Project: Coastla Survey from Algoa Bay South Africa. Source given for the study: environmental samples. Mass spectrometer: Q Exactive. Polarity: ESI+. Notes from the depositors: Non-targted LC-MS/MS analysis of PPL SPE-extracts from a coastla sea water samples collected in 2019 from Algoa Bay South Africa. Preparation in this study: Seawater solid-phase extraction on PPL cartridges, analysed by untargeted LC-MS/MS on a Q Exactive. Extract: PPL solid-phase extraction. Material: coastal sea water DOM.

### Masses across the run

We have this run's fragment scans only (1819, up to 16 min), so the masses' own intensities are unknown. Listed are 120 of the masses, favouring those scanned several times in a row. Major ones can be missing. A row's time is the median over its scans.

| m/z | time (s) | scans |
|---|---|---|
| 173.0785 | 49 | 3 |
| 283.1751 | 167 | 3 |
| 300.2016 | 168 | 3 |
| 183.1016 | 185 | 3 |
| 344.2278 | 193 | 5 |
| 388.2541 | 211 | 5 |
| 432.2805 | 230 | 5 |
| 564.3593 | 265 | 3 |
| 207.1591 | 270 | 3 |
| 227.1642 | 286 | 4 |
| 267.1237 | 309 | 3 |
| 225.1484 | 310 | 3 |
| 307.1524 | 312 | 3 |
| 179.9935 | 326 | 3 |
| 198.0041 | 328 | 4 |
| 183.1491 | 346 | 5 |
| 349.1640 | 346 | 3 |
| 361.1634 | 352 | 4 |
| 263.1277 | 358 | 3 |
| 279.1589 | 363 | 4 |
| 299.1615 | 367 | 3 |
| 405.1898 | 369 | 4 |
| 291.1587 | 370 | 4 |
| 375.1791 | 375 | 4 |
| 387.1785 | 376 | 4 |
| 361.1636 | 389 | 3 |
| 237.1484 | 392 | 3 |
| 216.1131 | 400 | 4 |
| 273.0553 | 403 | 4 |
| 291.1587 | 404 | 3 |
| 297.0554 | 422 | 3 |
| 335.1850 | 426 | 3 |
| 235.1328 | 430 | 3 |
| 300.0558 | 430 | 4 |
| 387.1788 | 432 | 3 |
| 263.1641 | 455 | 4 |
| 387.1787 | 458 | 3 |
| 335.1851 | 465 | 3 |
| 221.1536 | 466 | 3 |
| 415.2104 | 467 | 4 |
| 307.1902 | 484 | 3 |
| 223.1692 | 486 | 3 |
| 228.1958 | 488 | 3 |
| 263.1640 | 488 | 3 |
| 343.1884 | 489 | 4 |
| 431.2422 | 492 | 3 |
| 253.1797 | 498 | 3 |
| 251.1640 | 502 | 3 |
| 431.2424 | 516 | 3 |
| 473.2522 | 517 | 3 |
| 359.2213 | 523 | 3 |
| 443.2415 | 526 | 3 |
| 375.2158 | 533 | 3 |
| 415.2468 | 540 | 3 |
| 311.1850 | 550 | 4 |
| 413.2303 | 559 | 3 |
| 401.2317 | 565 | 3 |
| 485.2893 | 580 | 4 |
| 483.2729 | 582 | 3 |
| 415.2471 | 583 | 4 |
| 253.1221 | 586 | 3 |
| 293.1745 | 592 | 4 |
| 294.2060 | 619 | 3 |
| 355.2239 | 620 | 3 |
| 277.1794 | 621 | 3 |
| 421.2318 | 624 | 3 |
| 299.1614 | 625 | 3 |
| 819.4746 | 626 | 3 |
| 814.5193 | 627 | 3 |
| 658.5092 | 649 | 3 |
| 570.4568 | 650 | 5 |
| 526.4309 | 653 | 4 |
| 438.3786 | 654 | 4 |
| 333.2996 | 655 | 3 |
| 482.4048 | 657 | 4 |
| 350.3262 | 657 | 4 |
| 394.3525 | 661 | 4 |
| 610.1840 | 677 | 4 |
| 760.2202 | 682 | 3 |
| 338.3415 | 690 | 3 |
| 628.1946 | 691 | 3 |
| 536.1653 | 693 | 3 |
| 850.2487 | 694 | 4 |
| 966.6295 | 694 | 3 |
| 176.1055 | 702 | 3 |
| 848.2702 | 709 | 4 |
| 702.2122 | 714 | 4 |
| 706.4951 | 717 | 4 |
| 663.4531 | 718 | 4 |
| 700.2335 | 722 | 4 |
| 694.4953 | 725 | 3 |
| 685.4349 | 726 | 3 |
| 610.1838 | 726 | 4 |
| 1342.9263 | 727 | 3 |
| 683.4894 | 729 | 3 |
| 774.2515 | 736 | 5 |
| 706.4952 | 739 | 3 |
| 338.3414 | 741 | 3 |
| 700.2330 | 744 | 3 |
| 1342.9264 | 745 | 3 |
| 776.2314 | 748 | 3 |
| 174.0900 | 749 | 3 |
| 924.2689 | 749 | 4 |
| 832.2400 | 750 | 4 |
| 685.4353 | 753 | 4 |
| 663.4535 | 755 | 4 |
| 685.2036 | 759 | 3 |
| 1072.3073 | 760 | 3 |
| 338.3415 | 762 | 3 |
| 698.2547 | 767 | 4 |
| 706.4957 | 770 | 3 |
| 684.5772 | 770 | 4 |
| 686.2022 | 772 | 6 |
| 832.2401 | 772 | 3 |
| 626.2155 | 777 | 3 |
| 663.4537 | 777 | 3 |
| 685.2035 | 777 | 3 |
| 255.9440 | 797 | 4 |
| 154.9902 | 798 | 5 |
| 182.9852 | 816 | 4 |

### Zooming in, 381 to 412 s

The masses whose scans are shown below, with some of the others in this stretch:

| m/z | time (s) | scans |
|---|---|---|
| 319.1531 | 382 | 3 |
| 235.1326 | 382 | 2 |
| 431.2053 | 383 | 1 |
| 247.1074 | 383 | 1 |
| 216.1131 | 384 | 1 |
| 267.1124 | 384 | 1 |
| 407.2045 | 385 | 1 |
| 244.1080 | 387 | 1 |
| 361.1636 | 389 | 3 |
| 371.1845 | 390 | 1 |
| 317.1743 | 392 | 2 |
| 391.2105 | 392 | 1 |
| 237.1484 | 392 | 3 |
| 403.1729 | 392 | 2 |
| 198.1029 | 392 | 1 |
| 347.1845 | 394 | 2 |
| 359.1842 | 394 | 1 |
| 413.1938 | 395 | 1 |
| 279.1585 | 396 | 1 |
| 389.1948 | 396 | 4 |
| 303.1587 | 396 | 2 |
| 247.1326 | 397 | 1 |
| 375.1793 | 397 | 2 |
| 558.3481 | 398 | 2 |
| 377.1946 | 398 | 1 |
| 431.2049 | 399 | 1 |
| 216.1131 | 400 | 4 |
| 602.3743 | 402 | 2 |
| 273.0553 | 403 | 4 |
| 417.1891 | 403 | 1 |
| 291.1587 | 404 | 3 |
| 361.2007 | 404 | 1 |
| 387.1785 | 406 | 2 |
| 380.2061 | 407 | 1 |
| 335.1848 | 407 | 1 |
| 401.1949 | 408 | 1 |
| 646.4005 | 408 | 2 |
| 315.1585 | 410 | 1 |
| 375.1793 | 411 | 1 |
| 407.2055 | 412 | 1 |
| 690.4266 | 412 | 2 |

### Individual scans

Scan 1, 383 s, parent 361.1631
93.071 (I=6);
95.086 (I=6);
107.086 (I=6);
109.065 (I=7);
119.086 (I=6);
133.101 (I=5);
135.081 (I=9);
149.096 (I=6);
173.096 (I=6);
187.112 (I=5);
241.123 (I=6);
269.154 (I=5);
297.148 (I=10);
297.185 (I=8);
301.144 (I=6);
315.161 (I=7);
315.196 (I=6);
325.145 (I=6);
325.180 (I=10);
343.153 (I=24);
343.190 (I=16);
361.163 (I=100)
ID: Precursor loses H2O to 343.153, C2H4O2 to 301.144, CH2O2 + H2O to 297.148. Low-mass fragments fit 149.096 C10H13O+, 119.086 C9H11+, 109.065 C7H9O+, 107.086 C8H11+, 95.086 C7H11+.

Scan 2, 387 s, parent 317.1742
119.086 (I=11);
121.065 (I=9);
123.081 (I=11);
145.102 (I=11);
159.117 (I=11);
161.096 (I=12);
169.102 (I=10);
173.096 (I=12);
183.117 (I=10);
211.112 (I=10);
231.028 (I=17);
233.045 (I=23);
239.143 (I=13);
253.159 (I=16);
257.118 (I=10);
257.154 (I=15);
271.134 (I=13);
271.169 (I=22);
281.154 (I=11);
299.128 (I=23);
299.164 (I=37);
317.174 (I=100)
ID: Composition C19H25O4+; not identified further.
Peaks:
  119.086 C9H11+
  121.065 C8H9O+
  123.081 C8H11O+
  161.096 C11H13O+
  169.102 C13H13+
  173.096 C12H13O+
  183.117 C14H15+
  211.112 C15H15O+
  239.143 C17H19O+ (C2H6O3 lost)
  253.159 C18H21O+ (CH2O2 + H2O lost)
  257.118 C16H17O3+ (C3H8O lost)
  257.154 C17H21O2+ (C2H4O2 lost)
  271.134 C17H19O3+ (C2H6O lost)
  271.169 C18H23O2+ (CH2O2 lost)
  281.154 C19H21O2+ (2 H2O lost)
  299.164 C19H23O3+ (H2O lost)
  317.174 precursor

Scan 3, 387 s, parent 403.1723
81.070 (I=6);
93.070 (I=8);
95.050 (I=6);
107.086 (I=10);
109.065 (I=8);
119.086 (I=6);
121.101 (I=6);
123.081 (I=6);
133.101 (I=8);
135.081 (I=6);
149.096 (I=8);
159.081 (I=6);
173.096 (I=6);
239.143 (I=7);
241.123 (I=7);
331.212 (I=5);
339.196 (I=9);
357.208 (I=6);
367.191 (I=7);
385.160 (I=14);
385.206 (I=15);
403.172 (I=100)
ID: Ion formula probably C20H28NaO7+.
Peaks:
  81.070 C6H9+
  93.070 C7H9+
  95.050 C6H7O+
  107.086 C8H11+
  109.065 C7H9O+
  119.086 C9H11+
  123.081 C8H11O+
  149.096 C10H13O+
  159.081 C11H11O+
  173.096 C12H13O+
  239.143 C17H19O+
  241.123 C16H17O2+
  403.172 precursor

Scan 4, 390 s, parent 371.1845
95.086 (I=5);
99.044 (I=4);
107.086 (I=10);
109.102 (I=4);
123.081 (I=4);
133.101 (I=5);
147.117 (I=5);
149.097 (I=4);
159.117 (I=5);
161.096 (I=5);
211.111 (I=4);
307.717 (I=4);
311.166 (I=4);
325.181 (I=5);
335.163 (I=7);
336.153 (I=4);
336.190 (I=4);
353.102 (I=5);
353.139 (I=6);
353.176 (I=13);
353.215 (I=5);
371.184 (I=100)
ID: Ion formula probably C22H27O5+.
Peaks:
  95.086 C7H11+
  99.044 C5H7O2+
  107.086 C8H11+
  109.102 C8H13+
  123.081 C8H11O+
  147.117 C11H15+
  149.097 C10H13O+
  161.096 C11H13O+
  325.181 C21H25O3+ (CH2O2 lost)
  353.176 C22H25O4+ (H2O lost)
  371.184 precursor

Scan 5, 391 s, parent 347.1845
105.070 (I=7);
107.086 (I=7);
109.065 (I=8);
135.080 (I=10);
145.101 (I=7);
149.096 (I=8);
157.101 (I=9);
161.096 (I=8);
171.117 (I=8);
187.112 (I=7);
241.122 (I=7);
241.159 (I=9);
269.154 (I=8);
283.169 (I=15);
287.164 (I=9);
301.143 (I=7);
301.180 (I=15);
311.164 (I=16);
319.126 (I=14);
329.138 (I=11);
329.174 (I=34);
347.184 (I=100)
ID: Precursor loses H2O to 329.174, 2 H2O to 311.164, CH2O2 to 301.180, CH2O2 + H2O to 283.169. Low-mass fragments fit 157.101 C12H13+, 149.096 C10H13O+, 109.065 C7H9O+, 107.086 C8H11+, 105.070 C8H9+.

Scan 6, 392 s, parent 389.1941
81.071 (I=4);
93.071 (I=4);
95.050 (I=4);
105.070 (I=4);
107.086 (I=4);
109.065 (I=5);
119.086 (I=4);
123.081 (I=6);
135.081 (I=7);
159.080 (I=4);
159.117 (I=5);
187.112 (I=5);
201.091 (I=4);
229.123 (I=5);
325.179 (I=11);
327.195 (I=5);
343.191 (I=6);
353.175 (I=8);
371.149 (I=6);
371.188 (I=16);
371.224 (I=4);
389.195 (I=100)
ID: Precursor loses 2 H2O to 353.175, CH2O2 + H2O to 325.179. Low-mass fragments fit 123.081 C8H11O+, 119.086 C9H11+, 109.065 C7H9O+, 107.086 C8H11+, 105.070 C8H9+, 95.050 C6H7O+, 81.071 C6H9+.

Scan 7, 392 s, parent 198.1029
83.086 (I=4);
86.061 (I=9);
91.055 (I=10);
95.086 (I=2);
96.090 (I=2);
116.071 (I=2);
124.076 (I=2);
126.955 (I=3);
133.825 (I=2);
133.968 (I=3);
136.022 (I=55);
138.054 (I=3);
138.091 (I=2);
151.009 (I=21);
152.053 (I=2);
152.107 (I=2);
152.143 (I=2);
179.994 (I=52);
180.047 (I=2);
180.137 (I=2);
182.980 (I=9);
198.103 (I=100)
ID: Low-mass fragments fit 91.055 C7H7+.

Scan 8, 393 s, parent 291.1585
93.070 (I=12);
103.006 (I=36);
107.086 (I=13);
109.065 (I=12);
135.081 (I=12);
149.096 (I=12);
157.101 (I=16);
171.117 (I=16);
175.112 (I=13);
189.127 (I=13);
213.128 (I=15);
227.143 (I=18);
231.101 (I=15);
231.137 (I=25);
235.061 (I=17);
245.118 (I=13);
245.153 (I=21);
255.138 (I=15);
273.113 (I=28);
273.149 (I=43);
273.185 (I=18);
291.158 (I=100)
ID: Composition C17H23O4+; not identified further.
Peaks:
  93.070 C7H9+
  107.086 C8H11+
  109.065 C7H9O+
  149.096 C10H13O+
  157.101 C12H13+
  171.117 C13H15+
  175.112 C12H15O+
  189.127 C13H17O+
  213.128 C15H17O+ (C2H6O3 lost)
  227.143 C16H19O+ (CH2O2 + H2O lost)
  245.118 C15H17O3+ (C2H6O lost)
  245.153 C16H21O2+ (CH2O2 lost)
  255.138 C17H19O2+ (2 H2O lost)
  273.149 C17H21O3+ (H2O lost)
  291.158 precursor

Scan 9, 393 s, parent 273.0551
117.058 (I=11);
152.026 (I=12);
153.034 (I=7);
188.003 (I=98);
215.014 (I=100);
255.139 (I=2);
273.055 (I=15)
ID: Ion formula probably C12H15Cl2N2O+.
Peaks:
  117.058 C8H7N+•
  152.026 C8H7ClN+
  188.003 C8H8Cl2N+ (C4H7NO lost)
  215.014 C9H9Cl2N2+ (C3H6O lost)
  273.055 precursor

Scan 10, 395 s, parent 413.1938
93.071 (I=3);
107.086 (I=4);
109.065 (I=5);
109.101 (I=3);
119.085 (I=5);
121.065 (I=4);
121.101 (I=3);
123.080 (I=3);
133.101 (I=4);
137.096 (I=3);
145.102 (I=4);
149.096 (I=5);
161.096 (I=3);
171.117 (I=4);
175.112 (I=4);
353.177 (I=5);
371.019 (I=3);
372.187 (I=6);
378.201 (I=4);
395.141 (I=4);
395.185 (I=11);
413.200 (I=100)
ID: Precursor loses H2O to 395.185. Low-mass fragments fit 171.117 C13H15+, 149.096 C10H13O+, 137.096 C9H13O+, 123.080 C8H11O+, 121.065 C8H9O+, 109.101 C8H13+, 109.065 C7H9O+, 107.086 C8H11+.

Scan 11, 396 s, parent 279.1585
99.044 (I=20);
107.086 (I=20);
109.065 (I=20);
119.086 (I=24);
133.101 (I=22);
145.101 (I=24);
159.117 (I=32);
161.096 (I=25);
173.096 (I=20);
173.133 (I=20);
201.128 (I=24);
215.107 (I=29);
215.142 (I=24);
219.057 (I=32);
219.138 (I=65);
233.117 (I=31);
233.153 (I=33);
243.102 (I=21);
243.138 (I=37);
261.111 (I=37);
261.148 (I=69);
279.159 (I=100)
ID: Composition C16H23O4+; not identified further.
Peaks:
  99.044 C5H7O2+
  107.086 C8H11+
  109.065 C7H9O+
  119.086 C9H11+
  161.096 C11H13O+
  173.096 C12H13O+
  173.133 C13H17+
  201.128 C14H17O+ (C2H6O3 lost)
  215.107 C14H15O2+
  219.138 C14H19O2+ (C2H4O2 lost)
  243.138 C16H19O2+ (2 H2O lost)
  279.159 precursor

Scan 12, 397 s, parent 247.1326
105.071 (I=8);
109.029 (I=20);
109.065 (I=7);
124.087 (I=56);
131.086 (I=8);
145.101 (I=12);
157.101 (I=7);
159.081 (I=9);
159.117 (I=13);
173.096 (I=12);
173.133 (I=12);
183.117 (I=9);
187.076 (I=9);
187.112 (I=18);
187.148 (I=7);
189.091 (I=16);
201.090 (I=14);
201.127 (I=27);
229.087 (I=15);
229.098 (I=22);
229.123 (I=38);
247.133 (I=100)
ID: Composition C15H19O3+; not identified further.
Ranked candidates:
  artemisinin, CC1CCC2C(C)C(=O)OC3OC4(C)CCC1C32OO4 as [M+H-2H2O]+: 0.16
  Ludartin, C=C1C(=O)OC2C1CCC(C)=C1CC3OC3(C)C12 as [M+H]+: 0.06
  none of these: 0.78
Peaks:
  105.071 C8H9+
  109.029 C6H5O2+
  109.065 C7H9O+
  131.086 C10H11+
  157.101 C12H13+ (C3H6O3 lost)
  159.081 C11H11O+ (C4H8O2 lost)
  173.096 C12H13O+ (C3H6O2 lost)
  173.133 C13H17+ (C2H2O3 lost)
  183.117 C14H15+ (CH2O2 + H2O lost)
  187.076 C12H11O2+ (C3H8O lost)
  187.112 C13H15O+ (C2H4O2 lost)
  189.091 C12H13O2+ (C3H6O lost)
  201.127 C14H17O+ (CH2O2 lost)
  229.123 C15H17O2+ (H2O lost)
  247.133 precursor

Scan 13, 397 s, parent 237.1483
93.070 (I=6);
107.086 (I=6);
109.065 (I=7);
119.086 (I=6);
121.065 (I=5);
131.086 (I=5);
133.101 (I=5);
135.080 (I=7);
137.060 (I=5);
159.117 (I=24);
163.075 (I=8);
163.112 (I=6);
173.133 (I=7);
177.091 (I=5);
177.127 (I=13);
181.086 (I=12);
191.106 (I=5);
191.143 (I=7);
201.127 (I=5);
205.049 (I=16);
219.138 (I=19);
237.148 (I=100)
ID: C14H21O3+; most likely C14H20O3 as [M+H]+. No structure assigned.
Peaks:
  93.070 C7H9+
  107.086 C8H11+
  109.065 C7H9O+
  119.086 C9H11+
  121.065 C8H9O+
  131.086 C10H11+
  137.060 C8H9O2+
  163.075 C10H11O2+ (C4H10O lost)
  163.112 C11H15O+ (C3H6O2 lost)
  173.133 C13H17+ (CH2O2 + H2O lost)
  177.091 C11H13O2+ (C3H8O lost)
  177.127 C12H17O+ (C2H4O2 lost)
  181.086 C10H13O3+ (C4H8 lost)
  191.106 C12H15O2+ (C2H6O lost)
  191.143 C13H19O+ (CH2O2 lost)
  201.127 C14H17O+ (2 H2O lost)
  219.138 C14H19O2+ (H2O lost)
  237.148 precursor

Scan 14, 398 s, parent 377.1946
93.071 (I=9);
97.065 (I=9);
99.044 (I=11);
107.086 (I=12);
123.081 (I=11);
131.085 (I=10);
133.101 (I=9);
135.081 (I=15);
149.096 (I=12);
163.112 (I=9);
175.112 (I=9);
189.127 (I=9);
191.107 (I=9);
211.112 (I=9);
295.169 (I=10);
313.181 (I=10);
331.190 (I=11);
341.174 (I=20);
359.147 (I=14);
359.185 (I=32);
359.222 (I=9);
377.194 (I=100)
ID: Precursor loses H2O to 359.185, 2 H2O to 341.174, CH2O2 to 331.190, CH2O2 + H2O to 313.181. Low-mass fragments fit 163.112 C11H15O+, 149.096 C10H13O+, 131.085 C10H11+, 123.081 C8H11O+, 107.086 C8H11+, 99.044 C5H7O2+, 97.065 C6H9O+, 93.071 C7H9+.

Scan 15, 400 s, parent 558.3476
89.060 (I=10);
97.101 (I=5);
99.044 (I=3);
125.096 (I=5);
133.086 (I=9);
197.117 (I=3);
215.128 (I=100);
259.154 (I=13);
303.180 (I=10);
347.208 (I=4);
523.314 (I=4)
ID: C25H52NO12+; most likely C25H48O12 as [M+NH4]+. No structure assigned.
Ranked candidates for C25H48O12 [M+NH4]+:
  O=C(O)CCCCCCCC(=O)OCCOCCOCCOCCOCCOCCOCCOCCO (in silico): 0.13
  O=C(CCCCCCCC(=O)OCCOCCOCCOCCO)OCCOCCOCCOCCO (in silico): 0.09
  none of these: 0.78
Peaks:
  89.060 C4H9O2+
  97.101 C7H13+
  125.096 C8H13O+
  215.128 C11H19O4+
  259.154 C13H23O5+
  303.180 C15H27O6+
  523.314 C25H47O11+ (H2O + NH3 lost)

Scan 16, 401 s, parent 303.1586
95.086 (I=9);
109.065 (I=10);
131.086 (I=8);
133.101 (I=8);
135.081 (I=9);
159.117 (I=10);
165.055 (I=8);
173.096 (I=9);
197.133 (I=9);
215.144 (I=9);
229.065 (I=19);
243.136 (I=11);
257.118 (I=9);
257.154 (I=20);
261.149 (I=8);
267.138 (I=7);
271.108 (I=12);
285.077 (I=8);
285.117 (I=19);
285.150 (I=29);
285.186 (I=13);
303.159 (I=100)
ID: Composition C18H23O4+; not identified further.
Peaks:
  95.086 C7H11+
  109.065 C7H9O+
  131.086 C10H11+
  165.055 C9H9O3+
  173.096 C12H13O+
  197.133 C15H17+
  215.144 C15H19O+ (C3H4O3 lost)
  257.118 C16H17O3+ (C2H6O lost)
  257.154 C17H21O2+ (CH2O2 lost)
  261.149 C16H21O3+ (C2H2O lost)
  267.138 C18H19O2+ (2 H2O lost)
  285.150 C18H21O3+ (H2O lost)
  303.159 precursor

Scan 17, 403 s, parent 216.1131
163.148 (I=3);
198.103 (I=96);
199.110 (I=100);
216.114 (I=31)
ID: C12H14N3O+; most likely C12H13N3O as [M+H]+. No structure assigned.
Peaks:
  198.103 C12H12N3+ (H2O lost)
  199.110 C12H13N3+•
  216.114 precursor

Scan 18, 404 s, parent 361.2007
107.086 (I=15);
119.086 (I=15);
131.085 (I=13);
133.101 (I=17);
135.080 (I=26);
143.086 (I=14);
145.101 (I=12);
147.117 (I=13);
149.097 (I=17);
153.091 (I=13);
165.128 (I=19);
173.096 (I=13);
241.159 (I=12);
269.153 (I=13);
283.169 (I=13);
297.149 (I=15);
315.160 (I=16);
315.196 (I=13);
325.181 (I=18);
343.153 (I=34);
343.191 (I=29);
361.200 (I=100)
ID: Composition C21H29O5+; not identified further.
Peaks:
  107.086 C8H11+
  119.086 C9H11+
  131.085 C10H11+
  143.086 C11H11+
  147.117 C11H15+
  149.097 C10H13O+
  153.091 C9H13O2+
  165.128 C11H17O+
  173.096 C12H13O+
  241.159 C17H21O+
  269.153 C18H21O2+ (C3H8O3 lost)
  283.169 C19H23O2+ (C2H6O3 lost)
  297.149 C19H21O3+
  315.160 C19H23O4+ (C2H6O lost)
  315.196 C20H27O3+ (CH2O2 lost)
  325.181 C21H25O3+ (2 H2O lost)
  343.191 C21H27O4+ (H2O lost)
  361.200 precursor

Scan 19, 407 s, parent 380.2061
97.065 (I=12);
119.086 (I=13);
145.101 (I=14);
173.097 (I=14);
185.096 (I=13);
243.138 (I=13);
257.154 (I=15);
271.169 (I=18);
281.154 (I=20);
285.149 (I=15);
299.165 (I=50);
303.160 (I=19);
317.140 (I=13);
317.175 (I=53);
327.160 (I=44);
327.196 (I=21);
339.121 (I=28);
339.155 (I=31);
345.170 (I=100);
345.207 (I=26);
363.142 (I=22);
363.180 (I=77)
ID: C20H30NO6+; most likely C20H26O6 as [M+NH4]+. No structure assigned.
Peaks:
  97.065 C6H9O+
  119.086 C9H11+
  173.097 C12H13O+
  185.096 C13H13O+
  243.138 C16H19O2+
  257.154 C17H21O2+
  271.169 C18H23O2+
  281.154 C19H21O2+
  285.149 C18H21O3+
  299.165 C19H23O3+
  303.160 C18H23O4+ (C2H7NO2 lost)
  317.140 C18H21O5+
  317.175 C19H25O4+ (CH5NO2 lost)
  327.160 C20H23O4+ (2 H2O + NH3 lost)
  345.170 C20H25O5+ (H2O + NH3 lost)
  363.180 C20H27O6+ (NH3 lost)

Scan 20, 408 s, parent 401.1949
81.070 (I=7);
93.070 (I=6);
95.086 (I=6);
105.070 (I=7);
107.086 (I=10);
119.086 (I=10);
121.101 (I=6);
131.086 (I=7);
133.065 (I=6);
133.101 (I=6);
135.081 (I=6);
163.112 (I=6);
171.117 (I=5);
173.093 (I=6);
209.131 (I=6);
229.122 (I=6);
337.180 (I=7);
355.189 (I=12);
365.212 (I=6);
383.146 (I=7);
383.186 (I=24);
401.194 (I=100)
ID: Precursor loses H2O to 383.186, CH2O2 + H2O to 337.180. Low-mass fragments fit 171.117 C13H15+, 163.112 C11H15O+, 131.086 C10H11+, 119.086 C9H11+, 107.086 C8H11+, 105.070 C8H9+, 95.086 C7H11+, 93.070 C7H9+, 81.070 C6H9+.

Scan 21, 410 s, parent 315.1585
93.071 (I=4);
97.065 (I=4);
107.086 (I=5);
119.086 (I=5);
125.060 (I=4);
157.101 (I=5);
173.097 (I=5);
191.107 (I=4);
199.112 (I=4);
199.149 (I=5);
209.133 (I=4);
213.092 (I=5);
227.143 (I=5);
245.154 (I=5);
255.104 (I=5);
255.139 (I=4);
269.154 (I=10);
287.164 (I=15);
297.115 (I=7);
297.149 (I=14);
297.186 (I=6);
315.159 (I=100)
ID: Composition C19H23O4+; not identified further.
Peaks:
  93.071 C7H9+
  97.065 C6H9O+
  107.086 C8H11+
  119.086 C9H11+
  125.060 C7H9O2+
  157.101 C12H13+
  173.097 C12H13O+
  191.107 C12H15O2+
  199.112 C14H15O+
  199.149 C15H19+
  209.133 C16H17+
  213.092 C14H13O2+
  227.143 C16H19O+ (C3H4O3 lost)
  245.154 C16H21O2+ (C3H2O2 lost)
  255.139 C17H19O2+ (C2H4O2 lost)
  269.154 C18H21O2+ (CH2O2 lost)
  287.164 C18H23O3+ (CO lost)
  297.149 C19H21O3+ (H2O lost)
  315.159 precursor

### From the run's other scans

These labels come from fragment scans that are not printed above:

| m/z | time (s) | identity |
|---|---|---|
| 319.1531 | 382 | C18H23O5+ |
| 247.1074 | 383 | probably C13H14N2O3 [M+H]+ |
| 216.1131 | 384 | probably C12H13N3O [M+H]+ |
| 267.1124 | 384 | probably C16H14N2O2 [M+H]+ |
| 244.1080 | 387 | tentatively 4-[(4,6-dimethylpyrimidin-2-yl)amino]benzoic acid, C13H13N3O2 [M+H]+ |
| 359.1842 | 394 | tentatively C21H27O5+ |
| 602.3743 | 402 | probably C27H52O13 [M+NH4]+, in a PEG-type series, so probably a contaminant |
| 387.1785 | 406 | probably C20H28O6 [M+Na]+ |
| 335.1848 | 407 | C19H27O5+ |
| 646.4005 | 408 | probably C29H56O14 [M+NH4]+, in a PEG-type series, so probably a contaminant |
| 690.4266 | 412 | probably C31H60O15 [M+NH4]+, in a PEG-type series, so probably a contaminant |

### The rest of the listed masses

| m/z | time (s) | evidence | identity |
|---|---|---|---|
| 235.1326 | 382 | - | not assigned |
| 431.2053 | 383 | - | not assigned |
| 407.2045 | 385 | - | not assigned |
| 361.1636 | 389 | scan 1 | not assigned |
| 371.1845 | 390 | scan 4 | tentatively C22H27O5+ |
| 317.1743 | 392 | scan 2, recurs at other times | C19H25O4+ (perhaps background, or a peak's tail) |
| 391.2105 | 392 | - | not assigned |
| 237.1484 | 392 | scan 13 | probably C14H20O3 [M+H]+ |
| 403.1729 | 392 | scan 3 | tentatively C20H28NaO7+ |
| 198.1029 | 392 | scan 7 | not assigned |
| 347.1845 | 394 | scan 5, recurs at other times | not assigned (perhaps background, or a peak's tail) |
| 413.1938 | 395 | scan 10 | not assigned |
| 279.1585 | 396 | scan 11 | C16H23O4+ |
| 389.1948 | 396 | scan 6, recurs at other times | not assigned (perhaps background, or a peak's tail) |
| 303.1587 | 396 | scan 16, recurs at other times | C18H23O4+ (perhaps background, or a peak's tail) |
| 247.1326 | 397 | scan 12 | C15H19O3+ |
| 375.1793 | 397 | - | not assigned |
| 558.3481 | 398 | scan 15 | probably C25H48O12 [M+NH4]+, in a PEG-type series, so probably a contaminant |
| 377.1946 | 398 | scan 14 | not assigned |
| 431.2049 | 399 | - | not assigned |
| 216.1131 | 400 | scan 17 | probably C12H13N3O [M+H]+ |
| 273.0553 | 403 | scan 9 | tentatively C12H15Cl2N2O+ |
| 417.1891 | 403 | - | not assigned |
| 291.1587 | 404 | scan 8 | C17H23O4+ |
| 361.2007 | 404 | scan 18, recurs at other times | C21H29O5+ (perhaps background, or a peak's tail) |
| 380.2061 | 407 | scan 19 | probably C20H26O6 [M+NH4]+ |
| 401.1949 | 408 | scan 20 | not assigned |
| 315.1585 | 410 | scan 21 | C19H23O4+ |
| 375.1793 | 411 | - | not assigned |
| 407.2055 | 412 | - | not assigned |